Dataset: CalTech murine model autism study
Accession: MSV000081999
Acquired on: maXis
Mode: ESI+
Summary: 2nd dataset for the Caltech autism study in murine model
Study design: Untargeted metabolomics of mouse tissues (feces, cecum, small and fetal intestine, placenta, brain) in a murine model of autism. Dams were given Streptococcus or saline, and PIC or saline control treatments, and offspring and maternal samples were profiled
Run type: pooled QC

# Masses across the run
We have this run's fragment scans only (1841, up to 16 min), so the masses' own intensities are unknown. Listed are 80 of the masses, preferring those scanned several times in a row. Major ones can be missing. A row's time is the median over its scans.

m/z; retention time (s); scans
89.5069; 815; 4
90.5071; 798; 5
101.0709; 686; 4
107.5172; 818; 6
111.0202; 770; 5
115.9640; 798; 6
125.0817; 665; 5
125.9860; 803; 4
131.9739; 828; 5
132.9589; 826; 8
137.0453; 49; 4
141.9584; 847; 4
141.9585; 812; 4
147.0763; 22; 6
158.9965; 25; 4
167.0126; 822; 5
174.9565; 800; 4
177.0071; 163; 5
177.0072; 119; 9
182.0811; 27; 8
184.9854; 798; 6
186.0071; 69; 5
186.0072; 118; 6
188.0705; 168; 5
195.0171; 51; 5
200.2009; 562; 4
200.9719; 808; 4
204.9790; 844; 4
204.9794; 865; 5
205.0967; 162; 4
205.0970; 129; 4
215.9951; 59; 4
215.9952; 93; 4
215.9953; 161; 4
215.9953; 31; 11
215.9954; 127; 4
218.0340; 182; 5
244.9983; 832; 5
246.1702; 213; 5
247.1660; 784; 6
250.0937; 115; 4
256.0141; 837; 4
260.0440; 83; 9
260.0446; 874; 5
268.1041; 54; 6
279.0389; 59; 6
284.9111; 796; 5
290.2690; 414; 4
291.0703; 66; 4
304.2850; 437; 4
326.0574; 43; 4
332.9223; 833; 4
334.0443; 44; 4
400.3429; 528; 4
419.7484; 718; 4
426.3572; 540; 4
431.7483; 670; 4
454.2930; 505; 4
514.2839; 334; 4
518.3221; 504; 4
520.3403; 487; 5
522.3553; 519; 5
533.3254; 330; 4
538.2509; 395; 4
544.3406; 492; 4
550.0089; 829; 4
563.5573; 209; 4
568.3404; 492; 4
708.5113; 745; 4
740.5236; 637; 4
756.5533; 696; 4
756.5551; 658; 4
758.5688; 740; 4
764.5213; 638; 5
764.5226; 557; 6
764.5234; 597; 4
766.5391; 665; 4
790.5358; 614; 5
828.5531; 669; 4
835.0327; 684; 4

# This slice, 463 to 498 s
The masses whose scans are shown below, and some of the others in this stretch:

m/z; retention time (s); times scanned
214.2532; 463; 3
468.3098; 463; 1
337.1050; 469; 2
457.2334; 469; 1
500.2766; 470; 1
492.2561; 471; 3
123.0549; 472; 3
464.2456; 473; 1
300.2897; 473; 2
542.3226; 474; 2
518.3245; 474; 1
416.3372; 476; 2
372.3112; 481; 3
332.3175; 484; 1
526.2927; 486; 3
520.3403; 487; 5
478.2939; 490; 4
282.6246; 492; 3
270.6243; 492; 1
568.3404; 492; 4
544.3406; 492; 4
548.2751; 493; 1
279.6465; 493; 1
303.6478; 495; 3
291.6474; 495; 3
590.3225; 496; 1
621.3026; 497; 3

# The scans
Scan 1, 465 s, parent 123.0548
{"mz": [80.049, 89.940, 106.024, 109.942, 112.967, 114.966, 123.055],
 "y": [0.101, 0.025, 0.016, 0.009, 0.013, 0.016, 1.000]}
Tentatively Nicotinamide, NC(=O)c1cccnc1 (C6H6N2O, [M+H]+). (p = 0.66). Likely class: Pyridines and derivatives.
Assigned peaks: 80.049 C5H6N+ loss of HNCO; 123.055 precursor
Possible structures for C6H6N2O [M+H]+ (probability): 66% Nicotinamide, NC(=O)c1cccnc1; 6% Isonicotinamide, NC(=O)c1ccncc1; 28% not listed

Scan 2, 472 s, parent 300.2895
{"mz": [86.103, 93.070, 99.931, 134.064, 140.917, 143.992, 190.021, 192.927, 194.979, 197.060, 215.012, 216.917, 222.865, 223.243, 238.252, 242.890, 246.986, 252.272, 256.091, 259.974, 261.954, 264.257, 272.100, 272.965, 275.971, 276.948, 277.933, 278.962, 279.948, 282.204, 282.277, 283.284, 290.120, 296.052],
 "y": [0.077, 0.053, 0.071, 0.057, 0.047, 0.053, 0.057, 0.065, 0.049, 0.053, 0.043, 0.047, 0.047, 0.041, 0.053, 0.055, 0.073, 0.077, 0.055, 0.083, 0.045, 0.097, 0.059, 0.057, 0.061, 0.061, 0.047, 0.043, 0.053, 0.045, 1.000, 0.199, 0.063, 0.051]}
Composition C18H38NO2+; not identified further. (p = 1.00).
Assigned peaks: 93.070 C7H9+; 223.243 C16H31+ loss of C2H7NO2; 238.252 C16H32N+ loss of C2H6O2; 282.277 C18H36NO+ loss of H2O

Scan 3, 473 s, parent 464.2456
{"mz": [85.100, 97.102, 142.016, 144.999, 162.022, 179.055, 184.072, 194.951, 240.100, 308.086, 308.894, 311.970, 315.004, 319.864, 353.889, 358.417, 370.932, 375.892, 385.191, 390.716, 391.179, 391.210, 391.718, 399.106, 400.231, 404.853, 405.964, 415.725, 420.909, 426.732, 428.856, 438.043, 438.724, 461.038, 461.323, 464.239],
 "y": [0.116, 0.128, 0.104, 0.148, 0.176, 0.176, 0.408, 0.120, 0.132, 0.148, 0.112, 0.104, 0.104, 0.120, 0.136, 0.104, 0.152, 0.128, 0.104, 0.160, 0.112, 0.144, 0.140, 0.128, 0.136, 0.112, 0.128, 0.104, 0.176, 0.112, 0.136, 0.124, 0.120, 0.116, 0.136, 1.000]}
Mass differences fit CH2O2 + H2O to 400.231.

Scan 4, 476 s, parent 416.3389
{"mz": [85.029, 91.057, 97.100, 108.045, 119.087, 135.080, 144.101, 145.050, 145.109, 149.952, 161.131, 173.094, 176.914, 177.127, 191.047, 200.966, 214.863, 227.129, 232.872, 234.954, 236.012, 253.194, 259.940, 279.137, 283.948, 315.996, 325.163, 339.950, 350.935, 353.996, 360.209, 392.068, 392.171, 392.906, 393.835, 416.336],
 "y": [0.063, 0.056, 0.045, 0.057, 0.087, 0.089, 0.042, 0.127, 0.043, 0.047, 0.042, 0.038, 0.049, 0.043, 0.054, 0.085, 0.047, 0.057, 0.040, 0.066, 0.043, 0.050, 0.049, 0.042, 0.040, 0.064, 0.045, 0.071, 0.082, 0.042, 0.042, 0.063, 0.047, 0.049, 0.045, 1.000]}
Fragments are those of a acylcarnitine. Mass fits CAR 16:0;O, C23H45NO5, as [M+H]+.
Assigned peaks: 85.029 C4H5O2+; 97.100 C7H13+; 108.045 C6H6NO+; 135.080 C9H11O+; 144.101 C7H14NO2+; 145.050 C6H9O4+; 161.131 C12H17+; 173.094 C12H13O+; 177.127 C12H17O+; 227.129 C12H19O4+; 416.336 precursor

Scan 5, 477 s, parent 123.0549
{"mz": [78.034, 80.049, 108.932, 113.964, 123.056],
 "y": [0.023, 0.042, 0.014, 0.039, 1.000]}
Ion C6H7N2O+, likely [M+H]+ of C6H6N2O; structure open. (p = 0.98). Likely class: Pyridines and derivatives.
Assigned peaks: 78.034 C5H4N+ loss of CH3NO; 80.049 C5H6N+ loss of HNCO; 123.056 precursor
Possible structures for C6H6N2O [M+H]+ (probability): 48% Nicotinamide, NC(=O)c1cccnc1; 9% Isonicotinamide, NC(=O)c1ccncc1; 43% not listed

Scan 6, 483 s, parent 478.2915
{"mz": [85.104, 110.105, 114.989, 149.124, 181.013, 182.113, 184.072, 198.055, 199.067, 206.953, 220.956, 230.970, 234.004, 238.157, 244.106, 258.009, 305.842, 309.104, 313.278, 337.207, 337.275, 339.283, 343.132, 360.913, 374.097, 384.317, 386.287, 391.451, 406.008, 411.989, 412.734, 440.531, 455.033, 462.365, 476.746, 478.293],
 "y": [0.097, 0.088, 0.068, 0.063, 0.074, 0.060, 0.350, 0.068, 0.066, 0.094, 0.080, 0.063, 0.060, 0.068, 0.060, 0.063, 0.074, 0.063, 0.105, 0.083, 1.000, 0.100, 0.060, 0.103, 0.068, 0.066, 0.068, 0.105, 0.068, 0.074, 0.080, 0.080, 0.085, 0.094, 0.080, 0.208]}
Ion formula probably C23H45NO7P+. (p = 0.76). Likely class: Glycerophospholipids.
Assigned peaks: 184.072 C5H15NO4P+; 198.055 C12H8NO2+; 337.275 C21H37O3+; 478.293 precursor

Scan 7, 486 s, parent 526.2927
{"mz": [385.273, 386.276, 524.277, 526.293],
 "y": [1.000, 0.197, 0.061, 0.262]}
[M+H]+ of LPE 22:6, C27H44NO7P (rule-based lipid annotation).
Assigned peaks: 385.273 C25H37O3+; 526.293 precursor

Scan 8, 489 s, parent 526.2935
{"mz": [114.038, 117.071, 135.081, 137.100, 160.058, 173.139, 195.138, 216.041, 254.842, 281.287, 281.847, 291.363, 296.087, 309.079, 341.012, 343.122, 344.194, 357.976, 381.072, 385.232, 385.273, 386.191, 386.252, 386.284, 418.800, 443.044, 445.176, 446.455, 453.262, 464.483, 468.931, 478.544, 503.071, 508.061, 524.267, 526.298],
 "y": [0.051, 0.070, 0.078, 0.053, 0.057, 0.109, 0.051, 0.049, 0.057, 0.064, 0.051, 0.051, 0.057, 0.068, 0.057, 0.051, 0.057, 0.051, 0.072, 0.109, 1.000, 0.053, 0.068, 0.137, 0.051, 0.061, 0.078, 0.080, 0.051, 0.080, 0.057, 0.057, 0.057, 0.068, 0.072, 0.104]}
Lipid: LPE 22:6 (C27H44NO7P, [M+H]+).
Assigned peaks: 117.071 C9H9+; 135.081 C9H11O+; 195.138 C12H19O2+; 216.041 C8H11NO4P+; 296.087 C10H19NO7P+; 385.232 C17H38O7P+; 385.273 C25H37O3+; 386.284 C21H41NO3P+

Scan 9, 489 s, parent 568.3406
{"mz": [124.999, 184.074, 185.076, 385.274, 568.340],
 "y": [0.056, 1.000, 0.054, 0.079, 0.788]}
Composition C30H51NO7P+; not identified further. (p = 0.99). Likely class: Glycerophospholipids.
Assigned peaks: 124.999 C2H6O4P+; 184.074 C5H15NO4P+; 385.274 C25H37O3+; 568.340 precursor

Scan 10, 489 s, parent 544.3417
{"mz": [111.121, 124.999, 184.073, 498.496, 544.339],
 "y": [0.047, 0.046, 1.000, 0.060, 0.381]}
Ion C28H51NO7P+, likely [M+H]+ of C28H50NO7P; structure open. (p = 0.89). Likely class: Glycerophospholipids.
Assigned peaks: 124.999 C2H6O4P+; 184.073 C5H15NO4P+; 544.339 precursor

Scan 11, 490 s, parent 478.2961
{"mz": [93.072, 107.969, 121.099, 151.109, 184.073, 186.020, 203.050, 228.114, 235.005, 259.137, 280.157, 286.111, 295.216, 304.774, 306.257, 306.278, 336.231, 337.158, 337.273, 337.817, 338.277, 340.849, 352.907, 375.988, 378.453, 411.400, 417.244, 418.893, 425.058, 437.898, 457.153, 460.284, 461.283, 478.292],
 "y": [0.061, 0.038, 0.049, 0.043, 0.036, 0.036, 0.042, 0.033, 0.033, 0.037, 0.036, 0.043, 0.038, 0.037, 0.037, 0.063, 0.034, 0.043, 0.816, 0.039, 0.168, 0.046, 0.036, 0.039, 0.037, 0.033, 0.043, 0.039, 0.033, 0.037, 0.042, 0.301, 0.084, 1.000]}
Tentatively the lipid LPE 18:2 (C23H44NO7P, [M+H]+). This scan alone may not settle the call. (p = 0.67).
Assigned peaks: 184.073 C5H15NO4P+; 306.278 C20H36NO+; 336.231 C16H35NO4P+; 337.273 C21H37O3+; 460.284 C23H43NO6P+ loss of H2O; 478.292 precursor

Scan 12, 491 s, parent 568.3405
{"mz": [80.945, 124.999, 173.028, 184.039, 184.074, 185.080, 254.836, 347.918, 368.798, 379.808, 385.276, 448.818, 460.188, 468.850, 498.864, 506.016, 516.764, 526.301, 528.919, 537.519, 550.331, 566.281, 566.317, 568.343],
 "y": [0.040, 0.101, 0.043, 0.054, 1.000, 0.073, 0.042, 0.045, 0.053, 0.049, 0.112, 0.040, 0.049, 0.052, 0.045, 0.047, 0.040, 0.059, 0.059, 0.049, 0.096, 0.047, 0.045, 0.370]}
Probably LPC 22:6, C30H50NO7P, as [M+H]+. (p = 0.75).
Assigned peaks: 124.999 C2H6O4P+; 184.039 C11H6NO2+; 550.331 C30H49NO6P+ loss of H2O; 568.343 precursor

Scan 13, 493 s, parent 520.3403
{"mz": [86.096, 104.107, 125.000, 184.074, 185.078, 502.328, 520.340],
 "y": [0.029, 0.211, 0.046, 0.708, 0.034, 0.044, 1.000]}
Fragments are those of a lysophosphatidylcholine. Mass fits LPC 18:2, C26H50NO7P, as [M+H]+. The chain is known only by its carbons and double bonds.
Assigned peaks: 86.096 C5H12N+; 104.107 C5H14NO+; 125.000 C2H6O4P+; 184.074 C5H15NO4P+; 502.328 C26H49NO6P+ loss of H2O; 520.340 precursor

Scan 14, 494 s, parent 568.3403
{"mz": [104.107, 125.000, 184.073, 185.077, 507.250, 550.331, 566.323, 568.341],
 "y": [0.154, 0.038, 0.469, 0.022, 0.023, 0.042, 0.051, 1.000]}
lysophosphatidylcholine; LPC 22:6; C30H50NO7P; [M+H]+. Double-bond position and branching are not determined.
Assigned peaks: 104.107 C5H14NO+; 125.000 C2H6O4P+; 184.073 C5H15NO4P+; 550.331 C30H49NO6P+ loss of H2O; 568.341 precursor

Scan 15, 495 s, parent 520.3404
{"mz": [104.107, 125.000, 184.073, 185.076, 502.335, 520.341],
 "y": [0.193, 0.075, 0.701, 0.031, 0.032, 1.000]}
Fragments are those of a lysophosphatidylcholine. Mass fits LPC 18:2, C26H50NO7P, as [M+H]+.
Assigned peaks: 104.107 C5H14NO+; 125.000 C2H6O4P+; 184.073 C5H15NO4P+; 520.341 precursor

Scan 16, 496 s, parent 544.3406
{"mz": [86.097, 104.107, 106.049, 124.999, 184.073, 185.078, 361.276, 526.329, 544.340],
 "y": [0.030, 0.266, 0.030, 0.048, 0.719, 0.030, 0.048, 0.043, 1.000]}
Lipid: LPC 20:4 (C28H50NO7P, [M+H]+). Double-bond position and branching are not determined.
Assigned peaks: 86.097 C5H12N+; 104.107 C5H14NO+; 106.049 C3H8NO3+; 124.999 C2H6O4P+; 184.073 C5H15NO4P+; 526.329 C28H49NO6P+ loss of H2O; 544.340 precursor

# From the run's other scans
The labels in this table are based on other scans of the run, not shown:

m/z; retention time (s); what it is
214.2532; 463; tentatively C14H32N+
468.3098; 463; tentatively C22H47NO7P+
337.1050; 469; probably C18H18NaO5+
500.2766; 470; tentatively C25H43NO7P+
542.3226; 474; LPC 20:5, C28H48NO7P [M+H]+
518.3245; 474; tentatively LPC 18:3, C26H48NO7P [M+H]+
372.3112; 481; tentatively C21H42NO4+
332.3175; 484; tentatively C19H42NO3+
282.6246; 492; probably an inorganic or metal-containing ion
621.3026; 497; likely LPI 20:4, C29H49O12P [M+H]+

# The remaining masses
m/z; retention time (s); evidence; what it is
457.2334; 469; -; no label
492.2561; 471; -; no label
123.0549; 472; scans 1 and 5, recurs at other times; tentatively Nicotinamide, C6H6N2O [M+H]+ (perhaps background, or a peak's tail)
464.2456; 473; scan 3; no label
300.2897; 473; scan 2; C18H38NO2+
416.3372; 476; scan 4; CAR 16:0;O, C23H45NO5 [M+H]+
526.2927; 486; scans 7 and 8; LPE 22:6, C27H44NO7P [M+H]+
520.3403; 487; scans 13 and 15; LPC 18:2, C26H50NO7P [M+H]+
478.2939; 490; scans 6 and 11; tentatively LPE 18:2, C23H44NO7P [M+H]+
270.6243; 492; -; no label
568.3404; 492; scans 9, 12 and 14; likely LPC 22:6, C30H50NO7P [M+H]+
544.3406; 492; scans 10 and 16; LPC 20:4, C28H50NO7P [M+H]+
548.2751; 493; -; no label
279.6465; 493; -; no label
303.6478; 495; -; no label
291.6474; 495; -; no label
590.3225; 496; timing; probably [M+Na]+ of the molecule that gives 568.3404 (likely LPC 22:6)

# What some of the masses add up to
- At 492 s, 2 masses probably come from one molecule, likely LPC 22:6 (C30H50NO7P): 568.3404 [M+H]+ and 590.3225 [M+Na]+.